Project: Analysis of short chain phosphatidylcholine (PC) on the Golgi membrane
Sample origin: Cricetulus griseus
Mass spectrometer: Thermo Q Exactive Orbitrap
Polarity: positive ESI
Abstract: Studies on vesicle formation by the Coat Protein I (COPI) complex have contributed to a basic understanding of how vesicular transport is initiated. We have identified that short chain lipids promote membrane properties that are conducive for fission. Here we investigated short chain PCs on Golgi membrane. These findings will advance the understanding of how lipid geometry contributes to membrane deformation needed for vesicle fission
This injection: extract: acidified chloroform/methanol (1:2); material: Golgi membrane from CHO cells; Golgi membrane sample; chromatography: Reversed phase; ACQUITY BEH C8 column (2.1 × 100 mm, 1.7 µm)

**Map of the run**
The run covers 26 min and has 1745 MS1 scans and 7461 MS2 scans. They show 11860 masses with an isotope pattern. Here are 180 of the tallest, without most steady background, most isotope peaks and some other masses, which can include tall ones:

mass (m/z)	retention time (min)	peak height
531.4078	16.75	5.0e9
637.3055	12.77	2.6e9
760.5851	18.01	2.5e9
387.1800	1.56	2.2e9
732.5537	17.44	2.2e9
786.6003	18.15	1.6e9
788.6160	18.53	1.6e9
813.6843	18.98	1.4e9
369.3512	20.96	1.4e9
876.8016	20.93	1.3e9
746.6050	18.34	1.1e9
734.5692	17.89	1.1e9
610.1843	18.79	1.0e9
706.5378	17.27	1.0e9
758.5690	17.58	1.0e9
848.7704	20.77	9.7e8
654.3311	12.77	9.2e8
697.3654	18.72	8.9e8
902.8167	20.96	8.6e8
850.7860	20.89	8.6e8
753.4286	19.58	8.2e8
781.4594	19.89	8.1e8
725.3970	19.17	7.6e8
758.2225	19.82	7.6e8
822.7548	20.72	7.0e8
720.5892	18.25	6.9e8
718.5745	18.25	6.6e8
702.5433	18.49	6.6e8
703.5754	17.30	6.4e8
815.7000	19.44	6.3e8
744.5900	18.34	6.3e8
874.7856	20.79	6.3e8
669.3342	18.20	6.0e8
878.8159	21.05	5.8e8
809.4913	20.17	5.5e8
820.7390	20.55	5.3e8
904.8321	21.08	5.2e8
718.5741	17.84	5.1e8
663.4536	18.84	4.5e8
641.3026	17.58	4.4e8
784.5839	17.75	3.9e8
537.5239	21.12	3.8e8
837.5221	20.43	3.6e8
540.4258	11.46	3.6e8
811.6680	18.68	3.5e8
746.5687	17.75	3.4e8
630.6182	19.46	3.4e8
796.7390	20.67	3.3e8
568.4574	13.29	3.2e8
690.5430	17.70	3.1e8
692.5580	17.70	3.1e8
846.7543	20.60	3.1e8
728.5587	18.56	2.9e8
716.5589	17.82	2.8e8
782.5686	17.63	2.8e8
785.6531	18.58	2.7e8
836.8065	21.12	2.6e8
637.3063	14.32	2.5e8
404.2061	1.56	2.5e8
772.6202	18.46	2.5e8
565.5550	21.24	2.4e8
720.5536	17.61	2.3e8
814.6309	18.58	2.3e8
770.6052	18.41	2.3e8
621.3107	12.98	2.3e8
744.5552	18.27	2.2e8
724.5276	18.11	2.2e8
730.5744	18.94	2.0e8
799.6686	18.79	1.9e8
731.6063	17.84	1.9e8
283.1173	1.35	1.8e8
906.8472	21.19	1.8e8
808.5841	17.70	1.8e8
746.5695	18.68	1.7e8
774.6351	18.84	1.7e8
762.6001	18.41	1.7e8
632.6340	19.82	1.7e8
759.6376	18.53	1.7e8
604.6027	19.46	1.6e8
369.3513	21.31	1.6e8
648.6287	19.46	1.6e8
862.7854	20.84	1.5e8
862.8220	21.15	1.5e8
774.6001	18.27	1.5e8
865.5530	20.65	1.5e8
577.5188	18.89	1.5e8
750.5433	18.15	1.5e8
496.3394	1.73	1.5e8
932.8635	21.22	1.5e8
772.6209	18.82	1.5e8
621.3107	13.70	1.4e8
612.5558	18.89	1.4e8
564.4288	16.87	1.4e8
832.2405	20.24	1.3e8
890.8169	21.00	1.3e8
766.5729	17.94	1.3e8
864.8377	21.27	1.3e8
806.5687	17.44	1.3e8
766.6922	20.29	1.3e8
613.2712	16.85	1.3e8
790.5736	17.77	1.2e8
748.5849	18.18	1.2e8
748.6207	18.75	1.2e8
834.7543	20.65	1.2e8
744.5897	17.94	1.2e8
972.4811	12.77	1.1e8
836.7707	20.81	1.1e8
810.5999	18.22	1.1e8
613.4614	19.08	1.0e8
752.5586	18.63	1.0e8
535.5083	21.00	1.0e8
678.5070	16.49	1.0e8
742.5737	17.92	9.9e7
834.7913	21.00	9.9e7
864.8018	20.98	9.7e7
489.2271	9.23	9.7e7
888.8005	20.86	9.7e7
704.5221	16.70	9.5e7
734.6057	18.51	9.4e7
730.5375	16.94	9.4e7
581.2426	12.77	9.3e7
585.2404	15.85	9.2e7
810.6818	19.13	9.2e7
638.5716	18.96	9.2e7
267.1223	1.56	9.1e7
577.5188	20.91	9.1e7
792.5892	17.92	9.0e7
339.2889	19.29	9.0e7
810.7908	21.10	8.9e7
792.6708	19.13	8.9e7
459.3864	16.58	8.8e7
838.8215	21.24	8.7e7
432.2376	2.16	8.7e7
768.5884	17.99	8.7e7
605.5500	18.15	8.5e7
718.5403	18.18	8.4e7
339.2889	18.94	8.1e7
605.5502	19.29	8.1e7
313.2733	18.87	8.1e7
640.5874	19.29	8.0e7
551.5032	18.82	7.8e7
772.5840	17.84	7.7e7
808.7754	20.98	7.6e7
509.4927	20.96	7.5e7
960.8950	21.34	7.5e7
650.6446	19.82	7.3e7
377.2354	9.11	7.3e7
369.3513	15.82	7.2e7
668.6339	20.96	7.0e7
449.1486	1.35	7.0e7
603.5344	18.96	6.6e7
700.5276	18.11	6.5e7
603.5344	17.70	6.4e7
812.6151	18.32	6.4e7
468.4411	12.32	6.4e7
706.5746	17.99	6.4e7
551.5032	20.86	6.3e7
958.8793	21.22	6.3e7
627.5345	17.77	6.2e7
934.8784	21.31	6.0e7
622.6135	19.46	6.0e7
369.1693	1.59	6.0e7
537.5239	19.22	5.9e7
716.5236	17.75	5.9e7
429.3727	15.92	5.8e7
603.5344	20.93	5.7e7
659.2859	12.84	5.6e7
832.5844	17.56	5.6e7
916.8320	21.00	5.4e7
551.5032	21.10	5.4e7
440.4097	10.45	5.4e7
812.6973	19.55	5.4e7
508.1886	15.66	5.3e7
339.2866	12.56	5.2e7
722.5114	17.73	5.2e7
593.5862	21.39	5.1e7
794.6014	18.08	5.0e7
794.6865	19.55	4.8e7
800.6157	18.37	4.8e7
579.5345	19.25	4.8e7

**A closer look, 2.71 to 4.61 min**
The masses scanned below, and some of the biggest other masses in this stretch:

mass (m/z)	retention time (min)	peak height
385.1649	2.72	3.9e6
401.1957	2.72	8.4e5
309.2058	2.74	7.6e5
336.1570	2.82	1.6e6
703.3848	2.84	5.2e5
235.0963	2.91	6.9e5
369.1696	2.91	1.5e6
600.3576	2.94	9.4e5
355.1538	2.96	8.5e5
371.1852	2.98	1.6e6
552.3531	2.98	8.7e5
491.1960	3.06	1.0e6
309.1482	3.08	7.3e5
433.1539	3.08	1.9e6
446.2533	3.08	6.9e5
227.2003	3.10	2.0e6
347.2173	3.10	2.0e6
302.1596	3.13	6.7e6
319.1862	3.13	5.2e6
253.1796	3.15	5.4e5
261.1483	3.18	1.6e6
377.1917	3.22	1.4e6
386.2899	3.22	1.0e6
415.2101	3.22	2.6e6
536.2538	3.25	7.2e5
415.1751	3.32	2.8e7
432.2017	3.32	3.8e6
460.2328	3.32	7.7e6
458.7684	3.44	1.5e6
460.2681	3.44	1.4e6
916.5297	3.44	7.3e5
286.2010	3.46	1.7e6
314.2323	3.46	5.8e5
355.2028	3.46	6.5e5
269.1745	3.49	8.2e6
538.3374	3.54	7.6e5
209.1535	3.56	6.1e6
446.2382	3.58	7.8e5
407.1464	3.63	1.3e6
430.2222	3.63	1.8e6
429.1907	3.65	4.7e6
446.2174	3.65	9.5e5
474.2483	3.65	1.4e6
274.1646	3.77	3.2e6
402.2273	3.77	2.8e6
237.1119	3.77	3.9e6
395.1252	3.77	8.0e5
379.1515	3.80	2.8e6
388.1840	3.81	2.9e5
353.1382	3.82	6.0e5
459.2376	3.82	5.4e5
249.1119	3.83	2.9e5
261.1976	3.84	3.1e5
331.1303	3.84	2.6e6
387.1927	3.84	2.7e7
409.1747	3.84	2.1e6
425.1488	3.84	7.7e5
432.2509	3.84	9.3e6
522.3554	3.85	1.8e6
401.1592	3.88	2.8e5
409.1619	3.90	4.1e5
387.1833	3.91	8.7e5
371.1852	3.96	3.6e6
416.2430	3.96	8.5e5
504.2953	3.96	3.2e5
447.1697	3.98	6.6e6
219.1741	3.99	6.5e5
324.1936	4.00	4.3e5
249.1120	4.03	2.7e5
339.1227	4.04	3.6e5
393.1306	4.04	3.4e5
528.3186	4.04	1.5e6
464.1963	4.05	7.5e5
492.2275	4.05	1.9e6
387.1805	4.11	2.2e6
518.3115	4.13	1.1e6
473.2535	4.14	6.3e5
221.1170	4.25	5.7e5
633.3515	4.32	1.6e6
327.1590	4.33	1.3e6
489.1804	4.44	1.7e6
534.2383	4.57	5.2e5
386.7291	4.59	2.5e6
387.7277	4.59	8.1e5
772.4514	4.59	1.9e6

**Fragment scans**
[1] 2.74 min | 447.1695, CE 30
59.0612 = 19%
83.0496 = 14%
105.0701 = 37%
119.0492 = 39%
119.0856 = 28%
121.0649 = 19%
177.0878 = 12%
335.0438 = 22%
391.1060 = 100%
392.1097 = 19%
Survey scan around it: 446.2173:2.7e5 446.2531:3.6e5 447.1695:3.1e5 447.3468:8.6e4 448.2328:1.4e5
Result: Low-mass fragments fit 121.0649 C8H9O+, 119.0856 C9H11+, 105.0701 C8H9+, 83.0496 C5H7O+. No confident formula. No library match.

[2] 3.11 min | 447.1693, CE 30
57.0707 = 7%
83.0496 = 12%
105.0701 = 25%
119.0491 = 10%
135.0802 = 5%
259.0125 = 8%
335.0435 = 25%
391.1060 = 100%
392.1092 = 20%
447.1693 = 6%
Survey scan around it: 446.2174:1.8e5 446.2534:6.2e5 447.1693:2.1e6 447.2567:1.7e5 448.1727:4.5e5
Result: Low-mass fragments fit 105.0701 C8H9+, 83.0496 C5H7O+. No confident formula. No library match.

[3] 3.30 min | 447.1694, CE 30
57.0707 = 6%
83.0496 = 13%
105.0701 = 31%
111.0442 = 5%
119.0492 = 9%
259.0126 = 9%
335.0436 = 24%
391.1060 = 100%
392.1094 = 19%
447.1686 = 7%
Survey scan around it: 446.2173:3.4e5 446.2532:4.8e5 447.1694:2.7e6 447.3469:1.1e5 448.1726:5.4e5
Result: Low-mass fragments fit 105.0701 C8H9+, 83.0496 C5H7O+. No confident formula. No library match.

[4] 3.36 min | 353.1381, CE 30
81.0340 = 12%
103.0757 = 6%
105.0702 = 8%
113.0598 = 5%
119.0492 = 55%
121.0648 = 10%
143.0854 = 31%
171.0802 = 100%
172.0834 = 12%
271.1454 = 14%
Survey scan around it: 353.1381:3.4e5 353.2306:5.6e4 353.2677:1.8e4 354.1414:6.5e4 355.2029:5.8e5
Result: Ion formula probably C21H21O5+. Confidence 0.76.
Fragment ions:
- 171.0802: C12H11O+
- 143.0854: C11H11+
- 121.0648: C8H9O+
- 119.0492: C8H7O+
- 113.0598: C6H9O2+
- 105.0702: C8H9+
- 103.0757: C5H11O2+
- 81.0340: C5H5O+

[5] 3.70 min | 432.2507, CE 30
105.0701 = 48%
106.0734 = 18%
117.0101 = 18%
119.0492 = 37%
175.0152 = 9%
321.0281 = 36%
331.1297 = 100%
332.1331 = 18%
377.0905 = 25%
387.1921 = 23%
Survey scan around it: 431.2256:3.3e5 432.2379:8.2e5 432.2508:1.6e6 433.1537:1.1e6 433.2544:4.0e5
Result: Low-mass fragments fit 105.0701 C8H9+. No confident formula. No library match.

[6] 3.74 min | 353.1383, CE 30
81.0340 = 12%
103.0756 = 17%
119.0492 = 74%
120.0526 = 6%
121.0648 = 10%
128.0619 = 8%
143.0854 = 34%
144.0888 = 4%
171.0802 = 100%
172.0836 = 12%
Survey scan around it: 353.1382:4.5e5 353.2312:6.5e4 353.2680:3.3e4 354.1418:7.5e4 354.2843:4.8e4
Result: Ion formula probably C21H21O5+. Confidence 0.76.
Fragment ions:
- 171.0802: C12H11O+
- 143.0854: C11H11+
- 121.0648: C8H9O+
- 119.0492: C8H7O+
- 103.0756: C5H11O2+
- 81.0340: C5H5O+

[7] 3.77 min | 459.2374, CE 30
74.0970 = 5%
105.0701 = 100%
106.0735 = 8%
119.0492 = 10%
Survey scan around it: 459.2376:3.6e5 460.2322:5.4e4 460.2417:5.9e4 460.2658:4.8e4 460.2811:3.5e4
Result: Ion formula probably C26H35O7+. Confidence 0.59.
Fragment ions:
- 119.0492: C8H7O+
- 105.0701: C8H9+

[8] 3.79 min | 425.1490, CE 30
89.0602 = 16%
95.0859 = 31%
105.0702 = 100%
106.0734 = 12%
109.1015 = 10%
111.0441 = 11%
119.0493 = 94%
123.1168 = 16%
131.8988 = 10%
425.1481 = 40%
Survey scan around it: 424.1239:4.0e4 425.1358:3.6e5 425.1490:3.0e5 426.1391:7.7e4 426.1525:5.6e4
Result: Low-mass fragments fit 111.0441 C6H7O2+, 109.1015 C8H13+, 105.0702 C8H9+, 95.0859 C7H11+, 89.0602 C4H9O2+. Often a marker: 89.0602 (polyethylene glycol unit); isomers are possible. Tentative formulas, best first: C26H21N2O4+ 0.49. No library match. The spectrum may be mixed.

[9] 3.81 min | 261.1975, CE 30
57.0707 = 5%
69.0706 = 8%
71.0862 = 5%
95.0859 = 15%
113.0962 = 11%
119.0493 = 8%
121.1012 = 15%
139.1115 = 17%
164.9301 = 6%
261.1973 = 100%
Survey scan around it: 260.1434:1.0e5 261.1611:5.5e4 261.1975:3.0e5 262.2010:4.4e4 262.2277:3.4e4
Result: Level 4: C14H29O2P | [M+H]+.

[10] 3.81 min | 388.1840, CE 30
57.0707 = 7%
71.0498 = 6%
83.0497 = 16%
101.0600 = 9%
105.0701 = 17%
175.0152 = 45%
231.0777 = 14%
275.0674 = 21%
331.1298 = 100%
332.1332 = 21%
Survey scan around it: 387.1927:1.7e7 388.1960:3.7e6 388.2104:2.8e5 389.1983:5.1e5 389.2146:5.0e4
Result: Low-mass fragments fit 105.0701 C8H9+, 101.0600 C5H9O2+, 83.0497 C5H7O+, 71.0498 C4H7O+. No confident formula. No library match. The spectrum may be mixed.

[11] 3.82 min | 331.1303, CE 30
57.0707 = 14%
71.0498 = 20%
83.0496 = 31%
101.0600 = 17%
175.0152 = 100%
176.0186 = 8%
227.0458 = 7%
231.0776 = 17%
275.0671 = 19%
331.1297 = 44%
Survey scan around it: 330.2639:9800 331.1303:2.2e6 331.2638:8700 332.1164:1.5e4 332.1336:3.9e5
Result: Low-mass fragments fit 101.0600 C5H9O2+, 83.0496 C5H7O+, 71.0498 C4H7O+. No confident formula. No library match.

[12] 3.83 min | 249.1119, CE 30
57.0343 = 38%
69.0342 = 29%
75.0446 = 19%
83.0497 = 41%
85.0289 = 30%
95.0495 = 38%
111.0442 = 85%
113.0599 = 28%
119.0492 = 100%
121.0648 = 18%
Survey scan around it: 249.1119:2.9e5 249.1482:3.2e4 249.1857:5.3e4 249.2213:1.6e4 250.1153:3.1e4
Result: Composition C14H17O4+; not identified further. Confidence 0.99.
Fragment ions:
- 121.0648: C8H9O+
- 119.0492: C8H7O+
- 113.0599: C6H9O2+
- 111.0442: C6H7O2+
- 95.0495: C6H7O+
- 85.0289: C4H5O2+
- 83.0497: C5H7O+
- 75.0446: C3H7O2+
- 69.0342: C4H5O+
- 57.0343: C3H5O+
Possible structures for C14H16O4 [M+H]+ (probability):
- Cc1ccc(C2OCC3OC=CC(O)C3O2)cc1 10%
- not listed 90%

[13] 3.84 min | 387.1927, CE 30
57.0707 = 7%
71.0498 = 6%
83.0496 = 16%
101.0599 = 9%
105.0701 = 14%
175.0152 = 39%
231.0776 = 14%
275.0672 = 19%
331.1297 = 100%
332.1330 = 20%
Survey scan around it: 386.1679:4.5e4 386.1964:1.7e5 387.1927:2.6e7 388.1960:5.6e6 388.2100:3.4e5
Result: Neutral losses: C4H8 to 331.1297. Low-mass fragments fit 105.0701 C8H9+, 101.0599 C5H9O2+, 83.0496 C5H7O+, 71.0498 C4H7O+. No confident formula. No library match.

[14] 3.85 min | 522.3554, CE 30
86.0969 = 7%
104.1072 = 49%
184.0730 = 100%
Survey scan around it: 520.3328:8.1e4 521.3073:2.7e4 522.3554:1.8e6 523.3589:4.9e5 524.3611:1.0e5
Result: LPC 18:1, C26H52NO7P, [M+H]+; lysophosphatidylcholine by its class-specific fragments. The chain is known only by its carbons and double bonds.
Fragment ions:
- 184.0730: C5H15NO4P+
- 104.1072: C5H14NO+
- 86.0969: C5H12N+

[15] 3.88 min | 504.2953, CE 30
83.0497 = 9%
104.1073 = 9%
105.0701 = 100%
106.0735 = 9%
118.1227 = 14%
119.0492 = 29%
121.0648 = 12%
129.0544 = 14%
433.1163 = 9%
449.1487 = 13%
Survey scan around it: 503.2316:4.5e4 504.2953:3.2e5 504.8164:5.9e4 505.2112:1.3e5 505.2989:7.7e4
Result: Tentative formulas, best first: C28H42NO7+ 0.72. Assuming C28H42NO7+: assigned product ions: 129.0544 C6H9O3+, 121.0648 C8H9O+, 119.0492 C8H7O+, 105.0701 C8H9+, 83.0497 C5H7O+. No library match.

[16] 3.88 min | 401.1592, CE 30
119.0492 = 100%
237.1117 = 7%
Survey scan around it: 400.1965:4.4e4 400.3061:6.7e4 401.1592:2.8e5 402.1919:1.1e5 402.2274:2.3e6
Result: Ion C22H25O7+, likely [M+H]+ of C22H24O7; structure open. Confidence 0.94.
Fragment ions:
- 237.1117: C13H17O4+
- 119.0492: C8H7O+

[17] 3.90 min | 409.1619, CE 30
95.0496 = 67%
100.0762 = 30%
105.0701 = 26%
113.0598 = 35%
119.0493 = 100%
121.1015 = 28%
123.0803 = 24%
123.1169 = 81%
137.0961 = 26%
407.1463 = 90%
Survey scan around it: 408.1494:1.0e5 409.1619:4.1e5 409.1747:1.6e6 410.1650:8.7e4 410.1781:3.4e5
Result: Ion formula probably C22H26NaO6+. Confidence 0.51. The spectrum may be mixed.
Fragment ions:
- 137.0961: C9H13O+
- 123.0803: C8H11O+
- 121.1015: C9H13+
- 119.0493: C8H7O+
- 113.0598: C6H9O2+
- 105.0701: C8H9+
- 95.0496: C6H7O+

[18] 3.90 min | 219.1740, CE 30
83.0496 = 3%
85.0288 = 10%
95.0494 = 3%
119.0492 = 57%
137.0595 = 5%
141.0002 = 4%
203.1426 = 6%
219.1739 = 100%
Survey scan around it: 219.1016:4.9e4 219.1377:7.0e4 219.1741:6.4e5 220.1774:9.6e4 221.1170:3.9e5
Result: Composition C15H23O+; not identified further. Confidence 0.99.
Fragment ions:
- 219.1739: C15H23O+ precursor
- 203.1426: C14H19O+ loss of CH4
- 119.0492: C8H7O+
- 95.0494: C6H7O+
- 83.0496: C5H7O+
Possible structures (probability):
- 3,5-Di-tert-butyl-4-hydroxybenzyl alcohol, CC(C)(C)c1cc(CO)cc(C(C)(C)C)c1O as [M+H-H2O]+ 9%
- 2,6-di-tert-butyl-4-methoxyphenol, COc1cc(C(C)(C)C)c(O)c(C(C)(C)C)c1 as [M+H-H2O]+ 7%
- 3,5-Di-tert-butylbenzaldehyde, CC(C)(C)c1cc(C=O)cc(C(C)(C)C)c1 as [M+H]+ 4%
- not listed 80%

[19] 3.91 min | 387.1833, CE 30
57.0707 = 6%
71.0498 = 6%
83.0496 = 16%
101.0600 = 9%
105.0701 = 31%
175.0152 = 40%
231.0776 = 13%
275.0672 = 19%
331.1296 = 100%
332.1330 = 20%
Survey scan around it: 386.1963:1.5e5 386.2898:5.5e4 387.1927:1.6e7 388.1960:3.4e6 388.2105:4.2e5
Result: Low-mass fragments fit 105.0701 C8H9+, 101.0600 C5H9O2+, 83.0496 C5H7O+, 71.0498 C4H7O+. No confident formula. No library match. The spectrum may be mixed.

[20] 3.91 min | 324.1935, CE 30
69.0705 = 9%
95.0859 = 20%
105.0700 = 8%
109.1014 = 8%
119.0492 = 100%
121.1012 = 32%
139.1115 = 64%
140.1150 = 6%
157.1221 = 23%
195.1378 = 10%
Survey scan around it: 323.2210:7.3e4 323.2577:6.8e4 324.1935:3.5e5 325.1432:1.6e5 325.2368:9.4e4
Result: Low-mass fragments fit 121.1012 C9H13+, 109.1014 C8H13+, 105.0700 C8H9+, 95.0859 C7H11+, 69.0705 C5H9+. Tentative formulas, best first: C14H31NO5P+ 0.50. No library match.

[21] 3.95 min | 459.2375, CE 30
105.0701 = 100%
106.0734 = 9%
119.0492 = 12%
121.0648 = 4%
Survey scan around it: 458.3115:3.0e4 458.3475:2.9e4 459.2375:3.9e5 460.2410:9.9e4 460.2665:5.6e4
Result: Ion formula probably C26H35O7+. Confidence 0.59.
Fragment ions:
- 121.0648: C8H9O+
- 119.0492: C8H7O+
- 105.0701: C8H9+

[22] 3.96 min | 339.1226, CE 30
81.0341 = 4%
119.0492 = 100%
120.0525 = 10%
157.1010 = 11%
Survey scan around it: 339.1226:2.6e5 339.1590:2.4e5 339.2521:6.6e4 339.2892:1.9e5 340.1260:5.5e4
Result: Ion C20H19O5+, likely [M+H]+ of C20H18O5; structure open. Confidence 0.98.
Fragment ions:
- 157.1010: C12H13+
- 119.0492: C8H7O+
- 81.0341: C5H5O+

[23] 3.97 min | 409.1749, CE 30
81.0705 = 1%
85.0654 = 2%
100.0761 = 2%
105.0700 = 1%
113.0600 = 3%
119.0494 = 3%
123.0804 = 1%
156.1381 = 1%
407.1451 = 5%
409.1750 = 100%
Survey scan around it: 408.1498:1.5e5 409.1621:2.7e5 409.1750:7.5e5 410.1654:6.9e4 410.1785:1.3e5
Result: Low-mass fragments fit 123.0804 C8H11O+, 113.0600 C6H9O2+, 105.0700 C8H9+, 100.0761 C5H10NO+, 85.0654 C5H9O+, 81.0705 C6H9+. No confident formula. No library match.

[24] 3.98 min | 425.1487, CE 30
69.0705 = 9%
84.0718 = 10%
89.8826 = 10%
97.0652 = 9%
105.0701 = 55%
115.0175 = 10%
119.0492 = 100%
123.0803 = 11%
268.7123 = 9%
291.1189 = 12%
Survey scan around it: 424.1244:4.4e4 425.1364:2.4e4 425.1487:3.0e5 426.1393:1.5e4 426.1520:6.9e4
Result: Low-mass fragments fit 123.0803 C8H11O+, 105.0701 C8H9+, 97.0652 C6H9O+, 69.0705 C5H9+. No confident formula. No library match.

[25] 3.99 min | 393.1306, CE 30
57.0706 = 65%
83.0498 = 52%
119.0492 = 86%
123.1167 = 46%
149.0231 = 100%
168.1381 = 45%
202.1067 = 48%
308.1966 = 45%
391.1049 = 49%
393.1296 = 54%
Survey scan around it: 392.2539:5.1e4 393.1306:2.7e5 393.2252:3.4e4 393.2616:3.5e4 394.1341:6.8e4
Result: Ion formula probably C21H22NaO6+. Confidence 0.68.
Fragment ions:
- 393.1296: C21H22NaO6+ precursor
- 149.0231: C8H5O3+
- 119.0492: C8H7O+
- 83.0498: C5H7O+
- 57.0706: C4H9+
Possible structures for C21H22O6 [M+Na]+ (probability):
- Planinin, COc1ccc(C2OCC3C(c4ccc5c(c4)OCO5)OCC23)cc1OC 10%
- not listed 90%

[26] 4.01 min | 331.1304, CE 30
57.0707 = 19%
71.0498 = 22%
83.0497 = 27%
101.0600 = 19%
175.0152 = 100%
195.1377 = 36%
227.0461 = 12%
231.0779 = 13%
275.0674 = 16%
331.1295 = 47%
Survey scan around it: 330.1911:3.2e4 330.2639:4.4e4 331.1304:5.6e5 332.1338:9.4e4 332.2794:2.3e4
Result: Ion formula probably C12H24N2NaO5S+. The call may need more than this one scan. Confidence 0.54.
Fragment ions:
- 331.1295: C12H24N2NaO5S+ precursor
- 275.0674: C8H16N2NaO5S+ loss of C4H8
- 231.0779: C7H16N2NaO3S+
- 227.0461: C7H12N2NaO3S+
- 101.0600: C5H9O2+
- 83.0497: C5H7O+
- 71.0498: C4H7O+
- 57.0707: C4H9+

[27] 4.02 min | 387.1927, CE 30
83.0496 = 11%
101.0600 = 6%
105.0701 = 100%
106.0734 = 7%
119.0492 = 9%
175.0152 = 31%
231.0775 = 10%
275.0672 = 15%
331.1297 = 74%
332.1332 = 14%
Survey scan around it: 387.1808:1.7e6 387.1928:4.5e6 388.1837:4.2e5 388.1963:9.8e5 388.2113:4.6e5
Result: Low-mass fragments fit 105.0701 C8H9+, 101.0600 C5H9O2+, 83.0496 C5H7O+. No confident formula. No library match.

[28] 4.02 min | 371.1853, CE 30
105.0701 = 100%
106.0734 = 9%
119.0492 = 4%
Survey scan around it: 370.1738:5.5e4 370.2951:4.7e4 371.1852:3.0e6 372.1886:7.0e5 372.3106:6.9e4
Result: Ion C22H27O5+, likely [M+H]+ of C22H26O5; structure open. Confidence 0.74.
Fragment ions:
- 119.0492: C8H7O+
- 105.0701: C8H9+

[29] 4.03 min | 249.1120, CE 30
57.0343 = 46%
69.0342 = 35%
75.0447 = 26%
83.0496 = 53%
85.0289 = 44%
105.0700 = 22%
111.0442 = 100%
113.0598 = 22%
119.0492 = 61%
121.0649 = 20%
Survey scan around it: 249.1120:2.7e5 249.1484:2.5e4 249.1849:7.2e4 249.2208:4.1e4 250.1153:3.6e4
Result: Composition C14H17O4+; not identified further. Confidence 0.99.
Fragment ions:
- 121.0649: C8H9O+
- 119.0492: C8H7O+
- 113.0598: C6H9O2+
- 111.0442: C6H7O2+
- 105.0700: C8H9+
- 85.0289: C4H5O2+
- 83.0496: C5H7O+
- 75.0447: C3H7O2+
- 69.0342: C4H5O+
- 57.0343: C3H5O+
Possible structures for C14H16O4 [M+H]+ (probability):
- Cc1ccc(C2OCC3OC=CC(O)C3O2)cc1 10%
- not listed 90%

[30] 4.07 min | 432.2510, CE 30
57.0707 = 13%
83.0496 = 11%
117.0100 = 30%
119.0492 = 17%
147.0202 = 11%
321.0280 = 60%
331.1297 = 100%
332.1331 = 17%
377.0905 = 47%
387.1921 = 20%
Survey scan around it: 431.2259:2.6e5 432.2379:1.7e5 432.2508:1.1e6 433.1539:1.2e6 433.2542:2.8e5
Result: Low-mass fragments fit 83.0496 C5H7O+. No confident formula. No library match.

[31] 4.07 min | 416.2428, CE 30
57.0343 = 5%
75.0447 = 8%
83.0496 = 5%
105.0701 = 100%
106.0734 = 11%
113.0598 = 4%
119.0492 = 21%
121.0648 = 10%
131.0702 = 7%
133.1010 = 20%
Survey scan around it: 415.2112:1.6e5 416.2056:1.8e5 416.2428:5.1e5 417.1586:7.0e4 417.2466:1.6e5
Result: Ion C24H34NO5+, likely [M+NH4]+ of C24H30O5; structure open. Confidence 0.88.
Fragment ions:
- 133.1010: C10H13+
- 131.0702: C6H11O3+
- 121.0648: C8H9O+
- 119.0492: C8H7O+
- 113.0598: C6H9O2+
- 105.0701: C8H9+
- 83.0496: C5H7O+
- 75.0447: C3H7O2+
- 57.0343: C3H5O+

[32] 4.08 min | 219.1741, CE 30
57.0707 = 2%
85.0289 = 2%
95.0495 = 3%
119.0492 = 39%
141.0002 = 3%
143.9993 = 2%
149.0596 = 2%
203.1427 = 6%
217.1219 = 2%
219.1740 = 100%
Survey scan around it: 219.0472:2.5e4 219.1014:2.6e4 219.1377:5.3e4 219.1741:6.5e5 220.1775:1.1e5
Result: Composition C15H23O+; not identified further. Confidence 0.99.
Fragment ions:
- 219.1740: C15H23O+ precursor
- 203.1427: C14H19O+ loss of CH4
- 119.0492: C8H7O+
- 95.0495: C6H7O+
- 57.0707: C4H9+
Possible structures (probability):
- 3,5-Di-tert-butyl-4-hydroxybenzyl alcohol, CC(C)(C)c1cc(CO)cc(C(C)(C)C)c1O as [M+H-H2O]+ 9%
- 2,6-di-tert-butyl-4-methoxyphenol, COc1cc(C(C)(C)C)c(O)c(C(C)(C)C)c1 as [M+H-H2O]+ 7%
- 3,5-Di-tert-butylbenzaldehyde, CC(C)(C)c1cc(C=O)cc(C(C)(C)C)c1 as [M+H]+ 4%
- not listed 80%

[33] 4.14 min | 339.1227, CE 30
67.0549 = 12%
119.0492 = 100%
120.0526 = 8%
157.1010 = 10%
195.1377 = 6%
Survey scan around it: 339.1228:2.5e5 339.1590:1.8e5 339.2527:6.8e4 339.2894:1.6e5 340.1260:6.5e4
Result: Ion C20H19O5+, likely [M+H]+ of C20H18O5; structure open. Confidence 0.98.
Fragment ions:
- 157.1010: C12H13+
- 119.0492: C8H7O+
- 67.0549: C5H7+

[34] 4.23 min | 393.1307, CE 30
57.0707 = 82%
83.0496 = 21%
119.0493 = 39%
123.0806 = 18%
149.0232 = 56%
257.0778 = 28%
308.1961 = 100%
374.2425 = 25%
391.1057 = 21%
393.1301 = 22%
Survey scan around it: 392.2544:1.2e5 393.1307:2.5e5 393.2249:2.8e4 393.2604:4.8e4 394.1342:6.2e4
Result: Ion formula probably C21H22NaO6+. Confidence 0.68.
Fragment ions:
- 393.1301: C21H22NaO6+ precursor
- 149.0232: C8H5O3+
- 123.0806: C8H11O+
- 119.0493: C8H7O+
- 83.0496: C5H7O+
- 57.0707: C4H9+
Possible structures for C21H22O6 [M+Na]+ (probability):
- Planinin, COc1ccc(C2OCC3C(c4ccc5c(c4)OCO5)OCC23)cc1OC 10%
- not listed 90%

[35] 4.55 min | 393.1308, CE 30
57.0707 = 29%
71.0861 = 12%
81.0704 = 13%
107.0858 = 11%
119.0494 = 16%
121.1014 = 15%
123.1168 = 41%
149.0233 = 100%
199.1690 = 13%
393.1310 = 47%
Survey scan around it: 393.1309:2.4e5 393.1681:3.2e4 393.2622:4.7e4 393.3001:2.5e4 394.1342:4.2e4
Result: Low-mass fragments fit 121.1014 C9H13+, 107.0858 C8H11+, 81.0704 C6H9+, 71.0861 C5H11+. Tentative formulas, best first: C16H26O9P+ 0.50; C17H26ClO8+ 0.37. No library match.

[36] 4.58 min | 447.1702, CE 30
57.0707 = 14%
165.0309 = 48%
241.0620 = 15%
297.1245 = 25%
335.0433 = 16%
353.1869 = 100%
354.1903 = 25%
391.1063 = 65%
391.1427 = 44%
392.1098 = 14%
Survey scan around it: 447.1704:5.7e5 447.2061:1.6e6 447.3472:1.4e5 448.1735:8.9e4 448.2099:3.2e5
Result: No confident formula. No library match. The spectrum may be mixed.

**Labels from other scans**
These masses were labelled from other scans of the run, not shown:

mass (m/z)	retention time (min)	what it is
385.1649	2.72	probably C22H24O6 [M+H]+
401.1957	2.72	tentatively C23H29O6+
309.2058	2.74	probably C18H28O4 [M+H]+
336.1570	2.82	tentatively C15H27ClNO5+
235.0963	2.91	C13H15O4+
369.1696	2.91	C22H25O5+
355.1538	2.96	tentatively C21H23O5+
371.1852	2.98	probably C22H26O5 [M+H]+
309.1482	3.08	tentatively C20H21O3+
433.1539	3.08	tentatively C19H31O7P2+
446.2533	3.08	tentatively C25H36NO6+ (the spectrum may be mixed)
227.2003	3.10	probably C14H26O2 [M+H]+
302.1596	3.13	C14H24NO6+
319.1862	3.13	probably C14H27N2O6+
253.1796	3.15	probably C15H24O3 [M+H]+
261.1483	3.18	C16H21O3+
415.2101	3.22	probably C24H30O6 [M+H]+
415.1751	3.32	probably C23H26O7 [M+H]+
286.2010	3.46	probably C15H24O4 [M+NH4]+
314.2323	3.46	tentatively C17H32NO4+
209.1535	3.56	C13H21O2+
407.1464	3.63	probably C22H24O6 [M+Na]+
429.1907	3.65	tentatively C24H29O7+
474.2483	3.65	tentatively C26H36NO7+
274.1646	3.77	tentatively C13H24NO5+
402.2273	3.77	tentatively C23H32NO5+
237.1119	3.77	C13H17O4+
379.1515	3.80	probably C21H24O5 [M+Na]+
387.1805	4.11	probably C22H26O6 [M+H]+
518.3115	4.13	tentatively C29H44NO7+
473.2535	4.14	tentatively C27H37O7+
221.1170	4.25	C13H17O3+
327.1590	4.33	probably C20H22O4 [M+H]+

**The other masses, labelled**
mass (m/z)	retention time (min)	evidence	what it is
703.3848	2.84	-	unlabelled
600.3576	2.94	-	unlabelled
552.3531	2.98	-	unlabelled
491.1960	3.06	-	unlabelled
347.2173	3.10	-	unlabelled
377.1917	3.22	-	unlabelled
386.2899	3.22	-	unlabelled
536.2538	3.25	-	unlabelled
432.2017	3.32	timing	probably [M+NH4]+ of the molecule that gives 415.1751 (C23H26O7)
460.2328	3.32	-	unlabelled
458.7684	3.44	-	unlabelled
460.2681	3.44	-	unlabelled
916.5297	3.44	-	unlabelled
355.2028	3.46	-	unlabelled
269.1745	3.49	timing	probably [M+H]+ of the molecule that gives 286.2010 (C15H24O4)
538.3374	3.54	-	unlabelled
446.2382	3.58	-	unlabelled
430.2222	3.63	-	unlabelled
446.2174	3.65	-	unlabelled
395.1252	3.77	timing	probably [M+K]+ of the molecule that gives 379.1515 (C21H24O5)
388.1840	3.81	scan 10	unlabelled
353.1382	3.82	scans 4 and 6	tentatively C21H21O5+
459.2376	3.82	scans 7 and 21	tentatively C26H35O7+
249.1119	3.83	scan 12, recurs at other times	C14H17O4+ (perhaps background, or a peak's tail)
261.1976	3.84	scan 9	probably C14H29O2P [M+H]+
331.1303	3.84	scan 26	tentatively C12H24N2NaO5S+
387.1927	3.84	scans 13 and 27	unlabelled
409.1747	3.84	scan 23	unlabelled
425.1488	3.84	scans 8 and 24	unlabelled
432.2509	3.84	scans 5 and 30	unlabelled
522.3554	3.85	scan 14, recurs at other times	LPC 18:1, C26H52NO7P [M+H]+ (perhaps background, or a peak's tail)
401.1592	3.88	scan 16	probably C22H24O7 [M+H]+
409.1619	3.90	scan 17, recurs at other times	tentatively C22H26NaO6+ (the spectrum may be mixed) (perhaps background, or a peak's tail)
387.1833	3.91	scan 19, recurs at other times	unlabelled (perhaps background, or a peak's tail)
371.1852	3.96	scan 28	probably C22H26O5 [M+H]+
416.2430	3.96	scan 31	probably C24H30O5 [M+NH4]+
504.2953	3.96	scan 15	unlabelled
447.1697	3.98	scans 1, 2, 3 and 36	unlabelled
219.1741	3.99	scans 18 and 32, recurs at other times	C15H23O+ (perhaps background, or a peak's tail)
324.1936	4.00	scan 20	unlabelled
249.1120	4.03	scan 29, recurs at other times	C14H17O4+ (perhaps background, or a peak's tail)
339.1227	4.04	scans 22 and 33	probably C20H18O5 [M+H]+
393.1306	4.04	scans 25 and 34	tentatively C21H22NaO6+
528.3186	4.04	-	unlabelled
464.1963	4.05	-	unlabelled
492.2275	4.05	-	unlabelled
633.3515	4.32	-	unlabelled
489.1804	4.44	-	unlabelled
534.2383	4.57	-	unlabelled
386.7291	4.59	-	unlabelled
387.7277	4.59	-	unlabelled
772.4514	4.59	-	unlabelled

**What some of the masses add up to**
- At 3.32 min, 2 masses probably come from one molecule, C23H26O7: 415.1751 [M+H]+ and 432.2017 [M+NH4]+.
- At 3.46 min, 2 masses probably come from one molecule, C15H24O4: 286.2010 [M+NH4]+ and 269.1745 [M+H]+.
- At 3.80 min, 2 masses probably come from one molecule, C21H24O5: 379.1515 [M+Na]+ and 395.1252 [M+K]+.